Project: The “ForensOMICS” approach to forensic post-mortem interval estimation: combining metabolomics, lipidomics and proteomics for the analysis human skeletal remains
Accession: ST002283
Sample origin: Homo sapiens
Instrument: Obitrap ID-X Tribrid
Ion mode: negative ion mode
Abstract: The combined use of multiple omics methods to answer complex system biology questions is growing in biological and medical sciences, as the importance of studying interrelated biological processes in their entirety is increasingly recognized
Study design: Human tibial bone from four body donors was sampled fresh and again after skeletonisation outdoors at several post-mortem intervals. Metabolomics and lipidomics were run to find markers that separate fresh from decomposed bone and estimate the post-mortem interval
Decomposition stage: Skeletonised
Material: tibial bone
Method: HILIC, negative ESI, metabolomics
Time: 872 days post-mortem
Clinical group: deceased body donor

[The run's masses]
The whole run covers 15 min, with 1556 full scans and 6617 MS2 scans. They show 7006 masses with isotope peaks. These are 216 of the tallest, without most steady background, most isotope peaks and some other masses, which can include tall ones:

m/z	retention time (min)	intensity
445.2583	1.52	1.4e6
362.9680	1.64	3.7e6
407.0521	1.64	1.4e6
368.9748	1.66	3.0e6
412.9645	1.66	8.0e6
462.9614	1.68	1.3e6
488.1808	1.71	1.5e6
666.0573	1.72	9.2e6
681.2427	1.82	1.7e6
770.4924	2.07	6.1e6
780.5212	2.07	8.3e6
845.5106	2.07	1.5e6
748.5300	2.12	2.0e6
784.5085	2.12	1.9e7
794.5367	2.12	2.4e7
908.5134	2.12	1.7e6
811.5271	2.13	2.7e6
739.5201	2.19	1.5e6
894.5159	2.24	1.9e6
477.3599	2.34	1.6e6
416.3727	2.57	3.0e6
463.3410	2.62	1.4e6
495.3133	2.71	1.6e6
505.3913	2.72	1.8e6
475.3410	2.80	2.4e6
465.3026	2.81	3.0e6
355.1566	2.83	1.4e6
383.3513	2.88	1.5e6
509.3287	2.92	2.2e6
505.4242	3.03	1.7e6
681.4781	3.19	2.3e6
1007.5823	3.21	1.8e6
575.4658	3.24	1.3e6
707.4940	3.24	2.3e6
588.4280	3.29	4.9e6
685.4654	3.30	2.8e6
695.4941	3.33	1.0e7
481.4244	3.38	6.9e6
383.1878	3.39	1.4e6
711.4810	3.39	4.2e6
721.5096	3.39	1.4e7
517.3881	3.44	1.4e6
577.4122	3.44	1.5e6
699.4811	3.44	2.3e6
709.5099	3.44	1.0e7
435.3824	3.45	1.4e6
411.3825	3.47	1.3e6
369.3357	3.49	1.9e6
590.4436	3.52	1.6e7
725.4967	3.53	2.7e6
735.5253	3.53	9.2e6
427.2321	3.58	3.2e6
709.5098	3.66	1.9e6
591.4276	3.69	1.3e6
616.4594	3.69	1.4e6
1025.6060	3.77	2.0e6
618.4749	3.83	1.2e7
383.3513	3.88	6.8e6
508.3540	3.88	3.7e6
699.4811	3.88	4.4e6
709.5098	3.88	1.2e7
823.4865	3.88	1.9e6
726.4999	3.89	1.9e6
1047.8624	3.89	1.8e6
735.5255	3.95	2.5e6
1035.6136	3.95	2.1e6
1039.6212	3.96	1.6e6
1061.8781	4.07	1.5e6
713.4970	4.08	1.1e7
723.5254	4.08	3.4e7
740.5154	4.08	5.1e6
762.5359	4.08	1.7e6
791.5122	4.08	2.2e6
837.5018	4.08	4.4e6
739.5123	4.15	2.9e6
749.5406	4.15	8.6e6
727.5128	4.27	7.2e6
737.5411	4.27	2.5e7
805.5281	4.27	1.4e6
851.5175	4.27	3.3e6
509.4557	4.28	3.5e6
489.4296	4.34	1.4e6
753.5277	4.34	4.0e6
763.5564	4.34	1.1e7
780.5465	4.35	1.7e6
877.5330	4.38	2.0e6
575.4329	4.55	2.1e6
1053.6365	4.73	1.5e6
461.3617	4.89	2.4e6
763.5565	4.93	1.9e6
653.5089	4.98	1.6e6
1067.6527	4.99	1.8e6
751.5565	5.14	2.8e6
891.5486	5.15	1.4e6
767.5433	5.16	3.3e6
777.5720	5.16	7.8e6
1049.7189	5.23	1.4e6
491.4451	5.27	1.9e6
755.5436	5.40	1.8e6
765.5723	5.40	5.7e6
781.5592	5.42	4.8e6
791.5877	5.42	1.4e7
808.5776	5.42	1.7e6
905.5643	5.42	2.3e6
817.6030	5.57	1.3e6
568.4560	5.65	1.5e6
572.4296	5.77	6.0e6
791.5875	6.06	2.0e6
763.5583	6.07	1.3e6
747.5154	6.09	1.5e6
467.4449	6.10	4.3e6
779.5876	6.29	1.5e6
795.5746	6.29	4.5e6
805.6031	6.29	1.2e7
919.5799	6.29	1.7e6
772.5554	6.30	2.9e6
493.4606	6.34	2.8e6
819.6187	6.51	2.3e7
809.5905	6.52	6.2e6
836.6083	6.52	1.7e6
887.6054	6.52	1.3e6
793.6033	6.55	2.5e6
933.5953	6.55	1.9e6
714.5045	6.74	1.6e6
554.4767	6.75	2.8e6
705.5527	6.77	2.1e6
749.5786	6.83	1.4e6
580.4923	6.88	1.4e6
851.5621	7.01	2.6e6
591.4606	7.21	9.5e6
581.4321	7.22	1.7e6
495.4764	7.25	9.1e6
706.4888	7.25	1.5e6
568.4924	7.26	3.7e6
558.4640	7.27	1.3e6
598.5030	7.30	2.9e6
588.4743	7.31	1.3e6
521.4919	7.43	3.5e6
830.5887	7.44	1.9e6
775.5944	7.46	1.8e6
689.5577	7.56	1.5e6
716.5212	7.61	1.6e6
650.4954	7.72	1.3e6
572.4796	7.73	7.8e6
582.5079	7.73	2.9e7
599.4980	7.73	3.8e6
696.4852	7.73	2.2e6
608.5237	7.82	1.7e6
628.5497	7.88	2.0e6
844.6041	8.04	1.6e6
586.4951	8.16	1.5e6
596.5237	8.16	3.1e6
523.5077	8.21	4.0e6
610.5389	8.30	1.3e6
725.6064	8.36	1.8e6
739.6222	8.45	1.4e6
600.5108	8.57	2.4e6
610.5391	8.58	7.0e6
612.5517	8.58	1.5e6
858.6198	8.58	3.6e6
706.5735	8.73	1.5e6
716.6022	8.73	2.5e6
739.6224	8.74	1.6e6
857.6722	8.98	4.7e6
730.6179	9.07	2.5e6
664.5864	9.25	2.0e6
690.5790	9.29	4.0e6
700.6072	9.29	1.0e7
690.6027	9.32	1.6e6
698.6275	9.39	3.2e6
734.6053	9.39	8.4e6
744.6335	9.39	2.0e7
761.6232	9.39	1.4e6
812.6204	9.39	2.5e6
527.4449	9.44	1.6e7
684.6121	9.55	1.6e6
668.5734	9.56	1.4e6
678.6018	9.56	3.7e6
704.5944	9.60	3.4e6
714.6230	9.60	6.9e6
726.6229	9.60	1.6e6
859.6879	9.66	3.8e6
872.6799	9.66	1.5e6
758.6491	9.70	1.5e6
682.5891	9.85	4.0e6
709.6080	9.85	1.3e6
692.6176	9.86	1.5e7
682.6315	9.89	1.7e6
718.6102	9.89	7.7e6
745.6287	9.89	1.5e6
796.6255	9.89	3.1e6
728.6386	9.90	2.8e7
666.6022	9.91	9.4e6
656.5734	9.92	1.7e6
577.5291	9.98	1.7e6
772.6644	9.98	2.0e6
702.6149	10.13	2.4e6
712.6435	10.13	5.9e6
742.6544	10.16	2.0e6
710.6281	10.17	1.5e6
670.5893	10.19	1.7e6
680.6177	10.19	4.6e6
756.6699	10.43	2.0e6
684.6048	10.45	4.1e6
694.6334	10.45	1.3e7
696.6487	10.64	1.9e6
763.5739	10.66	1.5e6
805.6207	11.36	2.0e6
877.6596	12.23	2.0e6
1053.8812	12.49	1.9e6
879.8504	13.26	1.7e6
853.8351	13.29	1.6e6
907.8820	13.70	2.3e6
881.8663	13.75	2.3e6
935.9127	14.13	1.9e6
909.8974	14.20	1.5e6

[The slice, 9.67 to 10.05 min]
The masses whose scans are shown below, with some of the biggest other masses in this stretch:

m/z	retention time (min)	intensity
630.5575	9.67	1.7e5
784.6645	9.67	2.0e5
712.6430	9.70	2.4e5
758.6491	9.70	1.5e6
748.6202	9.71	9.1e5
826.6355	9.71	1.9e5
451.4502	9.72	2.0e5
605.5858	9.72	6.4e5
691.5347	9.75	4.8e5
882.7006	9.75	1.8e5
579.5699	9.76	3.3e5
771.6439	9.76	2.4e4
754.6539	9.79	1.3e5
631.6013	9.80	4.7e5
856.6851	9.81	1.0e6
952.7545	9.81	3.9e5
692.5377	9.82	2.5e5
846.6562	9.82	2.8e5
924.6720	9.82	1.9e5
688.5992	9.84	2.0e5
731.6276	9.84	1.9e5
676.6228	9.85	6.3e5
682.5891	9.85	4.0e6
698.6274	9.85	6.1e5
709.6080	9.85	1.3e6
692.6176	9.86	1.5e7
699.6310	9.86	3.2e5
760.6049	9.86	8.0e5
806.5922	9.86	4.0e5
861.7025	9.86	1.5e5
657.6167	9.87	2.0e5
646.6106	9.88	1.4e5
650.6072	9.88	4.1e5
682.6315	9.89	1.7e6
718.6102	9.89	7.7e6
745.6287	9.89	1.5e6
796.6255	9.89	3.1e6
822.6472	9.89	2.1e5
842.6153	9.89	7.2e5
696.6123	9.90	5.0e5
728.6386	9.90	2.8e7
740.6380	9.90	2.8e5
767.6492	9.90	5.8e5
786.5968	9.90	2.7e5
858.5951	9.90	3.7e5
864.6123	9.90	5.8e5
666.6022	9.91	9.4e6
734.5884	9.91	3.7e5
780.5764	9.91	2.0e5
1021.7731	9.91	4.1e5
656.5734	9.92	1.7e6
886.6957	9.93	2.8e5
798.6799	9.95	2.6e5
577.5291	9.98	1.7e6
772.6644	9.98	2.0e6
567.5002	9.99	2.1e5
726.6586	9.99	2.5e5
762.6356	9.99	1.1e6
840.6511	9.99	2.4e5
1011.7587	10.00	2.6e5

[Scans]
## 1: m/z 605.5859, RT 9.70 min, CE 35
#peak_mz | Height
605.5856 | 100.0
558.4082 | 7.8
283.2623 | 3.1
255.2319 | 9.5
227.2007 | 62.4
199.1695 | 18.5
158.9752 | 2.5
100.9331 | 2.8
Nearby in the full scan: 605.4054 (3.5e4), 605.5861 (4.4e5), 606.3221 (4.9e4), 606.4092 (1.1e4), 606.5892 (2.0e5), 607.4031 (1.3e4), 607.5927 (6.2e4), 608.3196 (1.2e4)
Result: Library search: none. Formula candidates: C40H77O3- 0.94. Top candidate: [M-H]- of C40H78O3. Assuming C40H77O3-: assigned ions: 283.2623 C18H35O2-, 255.2319 C16H31O2-, 227.2007 C14H27O2-, 199.1695 C12H23O2-.

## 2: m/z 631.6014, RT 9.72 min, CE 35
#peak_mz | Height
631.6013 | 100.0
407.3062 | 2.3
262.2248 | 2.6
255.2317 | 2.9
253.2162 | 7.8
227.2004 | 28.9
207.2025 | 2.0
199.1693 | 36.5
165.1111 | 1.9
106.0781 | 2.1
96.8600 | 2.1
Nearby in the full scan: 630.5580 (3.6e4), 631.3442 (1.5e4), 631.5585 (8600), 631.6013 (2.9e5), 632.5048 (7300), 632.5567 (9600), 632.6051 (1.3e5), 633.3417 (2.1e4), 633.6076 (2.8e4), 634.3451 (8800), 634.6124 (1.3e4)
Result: Level 4: C42H80O3 | [M-H]-.
Fragment ions:
- 199.1693 C12H23O2-
- 227.2004 C14H27O2-
- 253.2162 C16H29O2-
- 255.2317 C16H31O2-
- 631.6013 C42H79O3- precursor

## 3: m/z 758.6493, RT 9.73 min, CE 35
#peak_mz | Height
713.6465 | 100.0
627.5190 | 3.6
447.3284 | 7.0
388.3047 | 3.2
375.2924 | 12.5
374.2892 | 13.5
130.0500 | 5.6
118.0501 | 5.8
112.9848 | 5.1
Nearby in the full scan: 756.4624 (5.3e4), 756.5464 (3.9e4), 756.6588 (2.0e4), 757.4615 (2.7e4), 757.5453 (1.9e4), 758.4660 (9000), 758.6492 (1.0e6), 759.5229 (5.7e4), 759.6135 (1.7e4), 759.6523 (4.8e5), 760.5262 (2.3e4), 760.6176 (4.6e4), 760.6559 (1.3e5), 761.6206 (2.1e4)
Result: Best ion formula, uncertain: C44H88NO8-. This scan alone may not settle the call. Much of the strong signal is not assigned to this ion.

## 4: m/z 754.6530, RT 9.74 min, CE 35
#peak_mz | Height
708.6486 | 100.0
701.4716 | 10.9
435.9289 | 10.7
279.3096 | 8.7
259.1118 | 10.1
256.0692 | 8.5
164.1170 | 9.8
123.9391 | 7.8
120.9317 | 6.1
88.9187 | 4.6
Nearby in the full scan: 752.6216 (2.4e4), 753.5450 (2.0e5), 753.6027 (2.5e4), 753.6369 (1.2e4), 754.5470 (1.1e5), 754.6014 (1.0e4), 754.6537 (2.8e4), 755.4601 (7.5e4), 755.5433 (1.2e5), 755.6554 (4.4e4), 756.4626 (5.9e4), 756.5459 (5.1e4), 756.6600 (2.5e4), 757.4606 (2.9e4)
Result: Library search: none. Formula: undetermined. The spectrum may be mixed.

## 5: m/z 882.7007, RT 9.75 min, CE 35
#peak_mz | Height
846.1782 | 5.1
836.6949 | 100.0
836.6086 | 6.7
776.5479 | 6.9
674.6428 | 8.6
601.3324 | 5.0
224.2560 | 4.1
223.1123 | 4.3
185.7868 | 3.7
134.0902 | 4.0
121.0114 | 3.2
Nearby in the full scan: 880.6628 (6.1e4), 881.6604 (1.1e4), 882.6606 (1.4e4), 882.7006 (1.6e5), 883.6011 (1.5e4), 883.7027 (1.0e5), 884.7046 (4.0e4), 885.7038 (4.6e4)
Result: The ion is C51H96NO10-. Confidence 0.97.
Fragment ions:
- 223.1123 C16H15O-
- 674.6428 C44H84NO3-
- 836.6949 C50H94NO8- (loss of CH2O2)

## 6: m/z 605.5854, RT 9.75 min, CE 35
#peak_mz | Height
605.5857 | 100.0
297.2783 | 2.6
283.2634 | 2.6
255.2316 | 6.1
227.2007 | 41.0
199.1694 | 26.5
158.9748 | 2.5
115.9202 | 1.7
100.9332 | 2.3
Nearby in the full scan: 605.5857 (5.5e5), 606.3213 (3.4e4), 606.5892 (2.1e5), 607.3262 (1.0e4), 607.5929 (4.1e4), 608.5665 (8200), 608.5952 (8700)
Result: Ion C40H77O3-; neutral C40H78O3, RDBE 2; structure open.
Fragment ions:
- 199.1694 C12H23O2-
- 227.2007 C14H27O2-
- 255.2316 C16H31O2-
- 283.2634 C18H35O2-
- 297.2783 C19H37O2-
- 605.5857 C40H77O3- precursor

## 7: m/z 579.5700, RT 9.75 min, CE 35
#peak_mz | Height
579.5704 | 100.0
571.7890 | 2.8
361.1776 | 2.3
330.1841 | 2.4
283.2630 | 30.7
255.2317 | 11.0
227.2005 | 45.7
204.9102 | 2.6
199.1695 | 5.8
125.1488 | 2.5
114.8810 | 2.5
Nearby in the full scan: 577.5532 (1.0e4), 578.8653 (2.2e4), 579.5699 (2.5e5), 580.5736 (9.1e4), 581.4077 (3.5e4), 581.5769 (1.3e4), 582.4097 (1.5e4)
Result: Likely formula C38H76O3 ([M-H]-, ion C38H75O3-). Confidence 0.77.
Possible structures for C38H76O3 [M-H]- (probability):
- 20-hydroxyicosyl octadecanoate, CCCCCCCCCCCCCCCCCC(=O)OCCCCCCCCCCCCCCCCCCCCO: 0.04
- 12-hydroxyoctadecyl icosanoate, CCCCCCCCCCCCCCCCCCCC(=O)OCCCCCCCCCCCC(O)CCCCCC: 0.04
- CCCCCCCCCCCC(=O)OCCCCCCCCCCCCCCCCCC(O)CCCCCCCC (in silico): 0.04
- CCCCCCCCCCCCCC(=O)OCCCCCCCCCCCCCCCCCCCCCCCCO (in silico): 0.04
- not listed: 0.84
Fragment ions:
- 199.1695 C12H23O2-
- 227.2005 C14H27O2-
- 255.2317 C16H31O2-
- 283.2630 C18H35O2-
- 579.5704 C38H75O3- precursor

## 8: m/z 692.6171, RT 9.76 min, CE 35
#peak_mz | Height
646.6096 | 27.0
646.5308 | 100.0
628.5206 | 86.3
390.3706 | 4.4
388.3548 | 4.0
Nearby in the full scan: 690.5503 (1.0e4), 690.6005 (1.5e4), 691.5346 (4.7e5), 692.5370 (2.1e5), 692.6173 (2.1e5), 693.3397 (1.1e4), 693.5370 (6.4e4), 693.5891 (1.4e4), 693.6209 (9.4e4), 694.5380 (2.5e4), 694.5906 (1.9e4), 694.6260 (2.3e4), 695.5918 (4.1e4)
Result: The ion is C43H82NO5-. Much of the strong signal is not assigned to this ion. The spectrum may be mixed.

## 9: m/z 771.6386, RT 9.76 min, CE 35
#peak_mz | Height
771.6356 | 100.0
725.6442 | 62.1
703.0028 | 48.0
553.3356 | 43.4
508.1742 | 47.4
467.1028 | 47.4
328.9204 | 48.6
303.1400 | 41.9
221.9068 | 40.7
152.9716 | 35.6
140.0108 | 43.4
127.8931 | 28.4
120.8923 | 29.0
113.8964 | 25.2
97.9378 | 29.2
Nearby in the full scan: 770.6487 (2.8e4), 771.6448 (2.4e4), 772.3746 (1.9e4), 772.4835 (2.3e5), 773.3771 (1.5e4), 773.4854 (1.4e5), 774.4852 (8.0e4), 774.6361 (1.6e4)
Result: Best ion formula, uncertain: C44H88N2O6P-. This scan alone may not settle the call. Much of the strong signal is not assigned to this ion.

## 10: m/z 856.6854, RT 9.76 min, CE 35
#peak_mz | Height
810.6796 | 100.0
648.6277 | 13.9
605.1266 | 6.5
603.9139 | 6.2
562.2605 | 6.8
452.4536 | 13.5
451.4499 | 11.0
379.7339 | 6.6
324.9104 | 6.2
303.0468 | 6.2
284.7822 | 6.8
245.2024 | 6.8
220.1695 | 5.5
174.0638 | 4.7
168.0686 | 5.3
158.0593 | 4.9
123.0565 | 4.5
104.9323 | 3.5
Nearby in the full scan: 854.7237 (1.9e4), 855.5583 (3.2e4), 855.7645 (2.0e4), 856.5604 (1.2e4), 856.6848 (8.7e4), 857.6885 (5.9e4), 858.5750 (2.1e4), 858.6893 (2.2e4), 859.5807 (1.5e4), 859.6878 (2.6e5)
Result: Best ion formula, uncertain: C49H94NO10-. Confidence 0.80.
Fragment ions:
- 220.1695 C14H22NO-
- 451.4499 C30H59O2-
- 648.6277 C42H82NO3-
- 810.6796 C48H92NO8- (loss of CH2O2)

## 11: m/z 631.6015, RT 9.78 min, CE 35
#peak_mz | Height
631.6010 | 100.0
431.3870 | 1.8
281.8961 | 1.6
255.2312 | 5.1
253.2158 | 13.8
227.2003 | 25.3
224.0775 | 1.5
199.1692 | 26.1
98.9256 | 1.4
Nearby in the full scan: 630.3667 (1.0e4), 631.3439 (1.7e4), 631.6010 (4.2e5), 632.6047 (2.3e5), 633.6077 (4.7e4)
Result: Formula only (level 4): ion C42H79O3-; adduct uncertain.
Fragment ions:
- 199.1692 C12H23O2-
- 227.2003 C14H27O2-
- 253.2158 C16H29O2-
- 255.2312 C16H31O2-
- 431.3870 C29H51O2-
- 631.6010 C42H79O3- precursor

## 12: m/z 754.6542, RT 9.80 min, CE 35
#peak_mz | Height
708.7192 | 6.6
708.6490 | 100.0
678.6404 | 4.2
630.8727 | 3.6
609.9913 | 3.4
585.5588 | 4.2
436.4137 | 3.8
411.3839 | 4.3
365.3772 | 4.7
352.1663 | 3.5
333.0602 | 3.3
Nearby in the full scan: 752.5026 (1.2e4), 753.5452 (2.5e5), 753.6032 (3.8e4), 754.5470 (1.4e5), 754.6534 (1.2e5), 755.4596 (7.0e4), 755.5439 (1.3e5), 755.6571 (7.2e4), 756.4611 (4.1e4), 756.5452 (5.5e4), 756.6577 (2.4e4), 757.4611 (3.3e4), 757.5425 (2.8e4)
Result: The ion is C45H88NO7-. Confidence 1.00.
Fragment ions:
- 365.3772 C25H49O-
- 708.6490 C44H86NO5- (loss of CH2O2)

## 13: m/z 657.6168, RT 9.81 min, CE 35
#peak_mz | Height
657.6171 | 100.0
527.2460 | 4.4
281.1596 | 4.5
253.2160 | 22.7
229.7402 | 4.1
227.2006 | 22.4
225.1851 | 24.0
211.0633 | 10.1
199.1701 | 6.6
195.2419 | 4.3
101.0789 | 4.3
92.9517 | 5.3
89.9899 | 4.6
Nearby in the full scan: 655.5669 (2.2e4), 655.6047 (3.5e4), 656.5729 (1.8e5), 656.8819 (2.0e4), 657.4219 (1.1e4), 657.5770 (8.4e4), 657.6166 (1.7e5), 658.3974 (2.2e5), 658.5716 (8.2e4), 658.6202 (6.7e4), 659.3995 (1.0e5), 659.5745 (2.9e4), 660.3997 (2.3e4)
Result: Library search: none. Formula candidates: C44H81O3- 0.75. Top candidate: [M-H]- of C44H82O3. Assuming C44H81O3-: fragment formulas: 253.2160 C16H29O2-, 227.2006 C14H27O2-, 225.1851 C14H25O2-, 199.1701 C12H23O2-.

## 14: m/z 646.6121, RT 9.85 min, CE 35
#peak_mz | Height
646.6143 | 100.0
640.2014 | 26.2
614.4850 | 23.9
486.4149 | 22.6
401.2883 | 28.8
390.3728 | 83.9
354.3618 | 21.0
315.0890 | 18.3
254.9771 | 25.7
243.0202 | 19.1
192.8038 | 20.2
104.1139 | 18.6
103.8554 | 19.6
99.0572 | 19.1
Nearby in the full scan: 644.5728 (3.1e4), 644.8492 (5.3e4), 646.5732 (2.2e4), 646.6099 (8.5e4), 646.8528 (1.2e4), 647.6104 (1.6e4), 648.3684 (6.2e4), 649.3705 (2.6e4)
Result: Comes out with scan 8, and together they fit one molecule, C42H81NO3, as [M+HCOO]- there and [M-H]- here. The ion is then C42H80NO3-.

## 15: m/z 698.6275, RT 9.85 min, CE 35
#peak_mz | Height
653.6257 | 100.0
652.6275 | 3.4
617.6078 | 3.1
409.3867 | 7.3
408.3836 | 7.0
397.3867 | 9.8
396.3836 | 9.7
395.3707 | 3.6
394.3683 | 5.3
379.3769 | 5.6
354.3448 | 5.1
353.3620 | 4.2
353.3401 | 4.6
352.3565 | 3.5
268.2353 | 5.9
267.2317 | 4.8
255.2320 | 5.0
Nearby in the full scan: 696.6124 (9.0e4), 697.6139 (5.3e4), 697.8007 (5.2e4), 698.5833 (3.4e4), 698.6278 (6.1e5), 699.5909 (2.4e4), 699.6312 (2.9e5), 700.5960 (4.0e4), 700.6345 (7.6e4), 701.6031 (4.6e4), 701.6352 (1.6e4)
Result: Best ion formula, uncertain: C42H84NO6-. This scan alone may not settle the call. Much of the strong signal is not assigned to this ion.

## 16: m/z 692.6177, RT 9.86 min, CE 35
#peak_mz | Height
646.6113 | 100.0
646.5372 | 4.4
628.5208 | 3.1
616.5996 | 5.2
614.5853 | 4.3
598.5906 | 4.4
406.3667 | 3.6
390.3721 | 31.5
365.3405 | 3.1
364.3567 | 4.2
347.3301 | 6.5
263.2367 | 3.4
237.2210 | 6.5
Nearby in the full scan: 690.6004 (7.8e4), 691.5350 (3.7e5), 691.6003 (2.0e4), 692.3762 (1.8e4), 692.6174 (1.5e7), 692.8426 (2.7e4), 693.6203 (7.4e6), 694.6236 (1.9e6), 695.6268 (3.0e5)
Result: The ion is C43H82NO5-. Confidence 1.00.
Fragment ions:
- 237.2210 C16H29O-
- 347.3301 C24H43O-
- 364.3567 C24H46NO-
- 390.3721 C26H48NO-
- 598.5906 C41H76NO- (loss of C2H6O4)
- 614.5853 C41H76NO2- (loss of C2H6O3)
- 616.5996 C41H78NO2- (loss of C2H4O3)
- 646.6113 C42H80NO3- (loss of CH2O2)

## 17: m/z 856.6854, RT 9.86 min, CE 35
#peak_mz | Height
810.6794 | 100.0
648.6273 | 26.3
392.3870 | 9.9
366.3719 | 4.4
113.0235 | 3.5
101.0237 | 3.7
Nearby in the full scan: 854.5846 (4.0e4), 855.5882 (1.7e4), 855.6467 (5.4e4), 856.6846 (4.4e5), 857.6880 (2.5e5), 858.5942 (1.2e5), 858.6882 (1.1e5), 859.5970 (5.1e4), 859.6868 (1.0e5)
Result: The ion is C49H94NO10-. Confidence 1.00.
Fragment ions:
- 366.3719 C24H48NO-
- 392.3870 C26H50NO-
- 648.6273 C42H82NO3-
- 810.6794 C48H92NO8- (loss of CH2O2)

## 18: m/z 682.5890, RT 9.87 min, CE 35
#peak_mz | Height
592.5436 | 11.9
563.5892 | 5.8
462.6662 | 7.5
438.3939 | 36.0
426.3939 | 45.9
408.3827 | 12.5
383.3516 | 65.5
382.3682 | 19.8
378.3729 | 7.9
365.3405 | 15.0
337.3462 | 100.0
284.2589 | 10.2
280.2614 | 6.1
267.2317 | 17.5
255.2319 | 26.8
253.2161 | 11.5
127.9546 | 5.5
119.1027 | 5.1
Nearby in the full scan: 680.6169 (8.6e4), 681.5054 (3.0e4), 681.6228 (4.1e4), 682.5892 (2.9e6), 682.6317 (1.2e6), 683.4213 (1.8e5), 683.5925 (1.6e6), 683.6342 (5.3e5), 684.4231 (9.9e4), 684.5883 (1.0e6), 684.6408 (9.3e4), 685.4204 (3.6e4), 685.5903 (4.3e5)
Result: Comes out with scan 8, and the two masses fit one molecule, C42H81NO3, as [M+HCOO]- there and [M+Cl]- here. Going by this scan only: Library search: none. Formula candidates: C42H81ClNO3- 0.46; C41H81NO4P- 0.10.

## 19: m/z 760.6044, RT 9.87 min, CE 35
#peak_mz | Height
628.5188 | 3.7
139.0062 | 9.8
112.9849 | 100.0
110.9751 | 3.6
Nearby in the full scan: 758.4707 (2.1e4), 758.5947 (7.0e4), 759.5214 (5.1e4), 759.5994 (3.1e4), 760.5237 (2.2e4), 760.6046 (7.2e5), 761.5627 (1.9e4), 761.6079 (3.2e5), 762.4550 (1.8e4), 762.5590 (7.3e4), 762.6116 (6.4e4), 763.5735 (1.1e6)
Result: Appears at about the same time as scan 8, and together they fit one molecule, C42H81NO3, as [M+HCOO]- there and [M+HCOO+HCOONa]- here. The ion is then C44H83NNaO7-.
Fragment ions:
- 112.9849 C2H2NaO4-

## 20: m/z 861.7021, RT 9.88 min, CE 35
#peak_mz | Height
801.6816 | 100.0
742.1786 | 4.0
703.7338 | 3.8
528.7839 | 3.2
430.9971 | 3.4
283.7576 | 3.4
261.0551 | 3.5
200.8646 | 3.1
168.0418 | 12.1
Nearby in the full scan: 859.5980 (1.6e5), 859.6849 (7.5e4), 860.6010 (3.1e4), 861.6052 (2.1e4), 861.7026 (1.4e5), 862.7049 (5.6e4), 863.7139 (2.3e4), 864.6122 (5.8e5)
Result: SM 42:0;O2, C47H97N2O6P, [M+HCOO]-; sphingomyelin by its class-specific fragments.
Fragment ions:
- 168.0418 C4H11NO4P-
- 801.6816 C46H94N2O6P- (loss of C2H4O2)

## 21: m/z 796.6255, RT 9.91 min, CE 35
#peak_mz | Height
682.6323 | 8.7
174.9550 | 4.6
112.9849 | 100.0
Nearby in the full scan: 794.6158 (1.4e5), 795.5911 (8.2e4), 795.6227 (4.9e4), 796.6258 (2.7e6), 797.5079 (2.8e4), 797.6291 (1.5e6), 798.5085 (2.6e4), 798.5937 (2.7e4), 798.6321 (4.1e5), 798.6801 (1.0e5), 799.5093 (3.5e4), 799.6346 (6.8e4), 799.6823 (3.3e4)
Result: Best ion formula, uncertain: C44H87NNaO9-. This ion alone may not settle the call. Confidence 0.72.
Fragment ions:
- 112.9849 C2H2NaO4-
- 682.6323 C42H84NO5-

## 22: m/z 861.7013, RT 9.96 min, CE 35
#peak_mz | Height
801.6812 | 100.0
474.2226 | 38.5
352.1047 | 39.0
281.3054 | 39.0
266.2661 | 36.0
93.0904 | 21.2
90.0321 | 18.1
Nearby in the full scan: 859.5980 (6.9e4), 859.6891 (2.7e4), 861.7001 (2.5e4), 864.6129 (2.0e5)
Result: The ion is C48H98N2O8P-. This scan alone may not settle the call.

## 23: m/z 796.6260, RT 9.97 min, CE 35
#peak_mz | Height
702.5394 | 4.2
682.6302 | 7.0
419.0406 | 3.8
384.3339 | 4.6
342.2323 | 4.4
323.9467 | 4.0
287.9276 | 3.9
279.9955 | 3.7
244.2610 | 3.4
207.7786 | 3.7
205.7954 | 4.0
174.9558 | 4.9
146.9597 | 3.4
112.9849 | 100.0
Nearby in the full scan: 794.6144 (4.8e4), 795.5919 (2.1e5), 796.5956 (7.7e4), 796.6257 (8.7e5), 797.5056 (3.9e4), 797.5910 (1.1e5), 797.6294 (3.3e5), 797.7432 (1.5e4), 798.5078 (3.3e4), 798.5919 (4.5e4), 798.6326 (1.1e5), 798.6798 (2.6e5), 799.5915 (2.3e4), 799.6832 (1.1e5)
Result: Best ion formula, uncertain: C44H87NNaO9-. This ion alone may not settle the call. Confidence 0.88.
Fragment ions:
- 112.9849 C2H2NaO4-
- 682.6302 C42H84NO5-

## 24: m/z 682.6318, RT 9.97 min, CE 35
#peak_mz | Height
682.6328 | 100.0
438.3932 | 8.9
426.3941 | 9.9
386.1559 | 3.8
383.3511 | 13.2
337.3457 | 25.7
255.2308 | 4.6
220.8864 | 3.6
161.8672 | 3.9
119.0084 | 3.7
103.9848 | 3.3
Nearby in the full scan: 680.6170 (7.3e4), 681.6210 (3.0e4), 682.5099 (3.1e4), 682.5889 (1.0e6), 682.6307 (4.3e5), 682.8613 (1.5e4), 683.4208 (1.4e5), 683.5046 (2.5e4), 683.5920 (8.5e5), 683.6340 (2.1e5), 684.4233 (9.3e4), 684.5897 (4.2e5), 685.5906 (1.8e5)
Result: Best ion formula, uncertain: C42H84NO5-. Confidence 0.88. The spectrum may be mixed.
Fragment ions:
- 255.2308 C16H31O2-
- 337.3457 C23H45O-
- 383.3511 C24H47O3-
- 426.3941 C26H52NO3-
- 438.3932 C27H52NO3-
- 682.6328 C42H84NO5- precursor

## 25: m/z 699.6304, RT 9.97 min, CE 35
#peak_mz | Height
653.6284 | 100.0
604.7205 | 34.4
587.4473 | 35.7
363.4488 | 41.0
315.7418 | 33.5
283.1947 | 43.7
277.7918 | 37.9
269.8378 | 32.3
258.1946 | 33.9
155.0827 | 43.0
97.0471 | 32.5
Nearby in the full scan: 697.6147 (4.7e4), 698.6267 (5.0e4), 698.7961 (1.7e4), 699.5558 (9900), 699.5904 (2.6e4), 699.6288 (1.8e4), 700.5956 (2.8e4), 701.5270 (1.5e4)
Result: Best ion formula, uncertain: C42H84NO6-. The selected precursor is its M+1 isotope peak. The spectrum may be mixed.

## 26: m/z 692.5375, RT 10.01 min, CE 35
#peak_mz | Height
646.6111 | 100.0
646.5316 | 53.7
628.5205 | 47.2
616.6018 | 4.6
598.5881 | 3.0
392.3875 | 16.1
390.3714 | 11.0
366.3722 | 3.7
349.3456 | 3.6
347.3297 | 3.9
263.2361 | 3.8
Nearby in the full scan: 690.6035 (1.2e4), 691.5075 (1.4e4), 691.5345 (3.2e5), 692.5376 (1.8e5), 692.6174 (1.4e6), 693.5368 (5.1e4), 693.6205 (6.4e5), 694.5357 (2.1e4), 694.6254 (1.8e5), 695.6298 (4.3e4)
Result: Reads as inorganic or metal-containing ion. This scan alone may not settle the call. Confidence 0.78. The spectrum may be mixed.

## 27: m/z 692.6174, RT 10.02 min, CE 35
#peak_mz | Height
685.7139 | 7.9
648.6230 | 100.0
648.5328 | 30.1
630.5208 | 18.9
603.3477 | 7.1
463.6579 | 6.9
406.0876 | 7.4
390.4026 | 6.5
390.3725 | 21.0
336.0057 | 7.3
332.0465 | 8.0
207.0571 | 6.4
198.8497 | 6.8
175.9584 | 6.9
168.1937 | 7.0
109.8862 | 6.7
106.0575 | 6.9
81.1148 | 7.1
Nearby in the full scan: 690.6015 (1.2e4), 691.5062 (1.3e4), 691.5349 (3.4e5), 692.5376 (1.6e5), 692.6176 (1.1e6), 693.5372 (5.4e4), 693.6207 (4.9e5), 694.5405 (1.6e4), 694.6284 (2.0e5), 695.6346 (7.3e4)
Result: The ion is C43H82NO5-. This scan alone may not settle the call.

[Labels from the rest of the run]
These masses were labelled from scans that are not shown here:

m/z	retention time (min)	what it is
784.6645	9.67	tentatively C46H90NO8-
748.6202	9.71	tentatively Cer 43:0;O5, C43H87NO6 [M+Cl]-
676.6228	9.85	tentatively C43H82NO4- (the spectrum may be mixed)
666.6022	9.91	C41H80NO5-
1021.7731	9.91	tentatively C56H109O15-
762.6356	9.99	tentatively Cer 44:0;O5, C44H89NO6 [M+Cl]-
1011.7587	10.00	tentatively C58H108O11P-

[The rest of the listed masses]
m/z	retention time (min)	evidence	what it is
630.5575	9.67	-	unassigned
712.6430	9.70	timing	probably [M-H]- of the molecule that gives 748.6202 (tentatively Cer 43:0;O5)
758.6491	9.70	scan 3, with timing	probably [M+HCOO]- of the molecule that gives 748.6202 (tentatively Cer 43:0;O5)
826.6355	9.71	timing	probably [M+CF3COO]- of the molecule that gives 748.6202 (tentatively Cer 43:0;O5)
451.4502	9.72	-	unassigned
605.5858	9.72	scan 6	C40H77O3-
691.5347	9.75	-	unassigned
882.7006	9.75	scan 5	C51H96NO10-
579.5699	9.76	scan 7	probably C38H76O3 [M-H]-
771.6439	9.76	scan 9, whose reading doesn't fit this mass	unassigned
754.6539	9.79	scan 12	C45H88NO7-
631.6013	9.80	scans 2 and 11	probably C42H80O3 [M-H]-
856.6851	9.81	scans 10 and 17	tentatively C49H94NO10-, which with 846.6562 and 924.6720 fits [M+HCOO]- of C48H93NO8
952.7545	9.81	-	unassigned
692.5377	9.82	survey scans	probably an isotope peak of 691.5347
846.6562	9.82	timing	probably [M+Cl]- of the molecule that gives 856.6851 (tentatively C48H93NO8)
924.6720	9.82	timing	probably [M+HCOO+HCOONa]- of the molecule that gives 856.6851 (tentatively C48H93NO8)
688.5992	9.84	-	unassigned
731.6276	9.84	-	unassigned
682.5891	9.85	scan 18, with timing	probably [M+Cl]- of the molecule that gives 692.6176 (C42H81NO3)
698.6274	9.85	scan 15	tentatively C42H84NO6- (the spectrum may be mixed)
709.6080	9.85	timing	probably [M+NO3]- of the molecule that gives 692.6176 (C42H81NO3)
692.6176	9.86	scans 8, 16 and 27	probably C43H82NO5- (the spectrum may be mixed), which with 646.6106, 682.5891, 709.6080 and 760.6049 fits [M+HCOO]- of C42H81NO3
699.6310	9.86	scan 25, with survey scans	probably an isotope peak of 698.6274
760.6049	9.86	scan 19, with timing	probably [M+HCOO+HCOONa]- of the molecule that gives 692.6176 (C42H81NO3)
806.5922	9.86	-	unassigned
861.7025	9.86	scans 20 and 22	SM 42:0;O2, C47H97N2O6P [M+HCOO]-
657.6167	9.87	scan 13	unassigned
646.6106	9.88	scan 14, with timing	probably [M-H]- of the molecule that gives 692.6176 (C42H81NO3)
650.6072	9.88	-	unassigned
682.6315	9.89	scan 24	tentatively C42H84NO5- (the spectrum may be mixed), which with 728.6386, 718.6102 and 745.6287 fits [M-H]- of C42H85NO5
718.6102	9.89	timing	probably [M+Cl]- of the molecule that gives 682.6315 (tentatively C42H85NO5)
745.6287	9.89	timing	probably [M+NO3]- of the molecule that gives 682.6315 (tentatively C42H85NO5)
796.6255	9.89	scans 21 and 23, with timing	tentatively C44H87NNaO9-, though it may just be [M+CF3COO]- of the molecule that gives 682.6315 (tentatively C42H85NO5)
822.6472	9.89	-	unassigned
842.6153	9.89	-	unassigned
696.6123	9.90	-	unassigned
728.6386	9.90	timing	probably [M+HCOO]- of the molecule that gives 682.6315 (tentatively C42H85NO5)
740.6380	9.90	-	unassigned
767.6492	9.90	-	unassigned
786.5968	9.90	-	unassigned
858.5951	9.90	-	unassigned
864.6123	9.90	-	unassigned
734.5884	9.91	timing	probably [M+HCOO+HCOONa]- of the molecule that gives 666.6022 (C40H79NO3)
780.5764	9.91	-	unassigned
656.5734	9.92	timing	probably [M+Cl]- of the molecule that gives 666.6022 (C40H79NO3)
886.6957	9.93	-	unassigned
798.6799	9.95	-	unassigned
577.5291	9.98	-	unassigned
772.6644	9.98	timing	probably [M+HCOO]- of the molecule that gives 762.6356 (tentatively Cer 44:0;O5)
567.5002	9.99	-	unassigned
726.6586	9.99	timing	probably [M-H]- of the molecule that gives 762.6356 (tentatively Cer 44:0;O5)
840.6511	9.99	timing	probably [M+CF3COO]- of the molecule that gives 762.6356 (tentatively Cer 44:0;O5)

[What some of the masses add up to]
- At 9.71 min, 4 masses probably come from one molecule, tentatively Cer 43:0;O5 (C43H87NO6): 748.6202 [M+Cl]-, 712.6430 [M-H]-, 758.6491 [M+HCOO]- and 826.6355 [M+CF3COO]-.
- At 9.81 min, 3 masses probably come from one molecule, C48H93NO8: 856.6851 [M+HCOO]-, 846.6562 [M+Cl]- and 924.6720 [M+HCOO+HCOONa]-.
- At 9.86 min, 5 masses probably come from one molecule, C42H81NO3: 692.6176 [M+HCOO]-, 646.6106 [M-H]-, 682.5891 [M+Cl]-, 709.6080 [M+NO3]- and 760.6049 [M+HCOO+HCOONa]-.
- At 9.89 min, 4 masses probably come from one molecule, C42H85NO5: 682.6315 [M-H]-, 728.6386 [M+HCOO]-, 718.6102 [M+Cl]- and 745.6287 [M+NO3]-.
- At 9.91 min, 3 masses probably come from one molecule, C40H79NO3: 666.6022 [M+HCOO]-, 656.5734 [M+Cl]- and 734.5884 [M+HCOO+HCOONa]-.
- At 9.99 min, 4 masses probably come from one molecule, tentatively Cer 44:0;O5 (C44H89NO6): 762.6356 [M+Cl]-, 726.6586 [M-H]-, 772.6644 [M+HCOO]- and 840.6511 [M+CF3COO]-.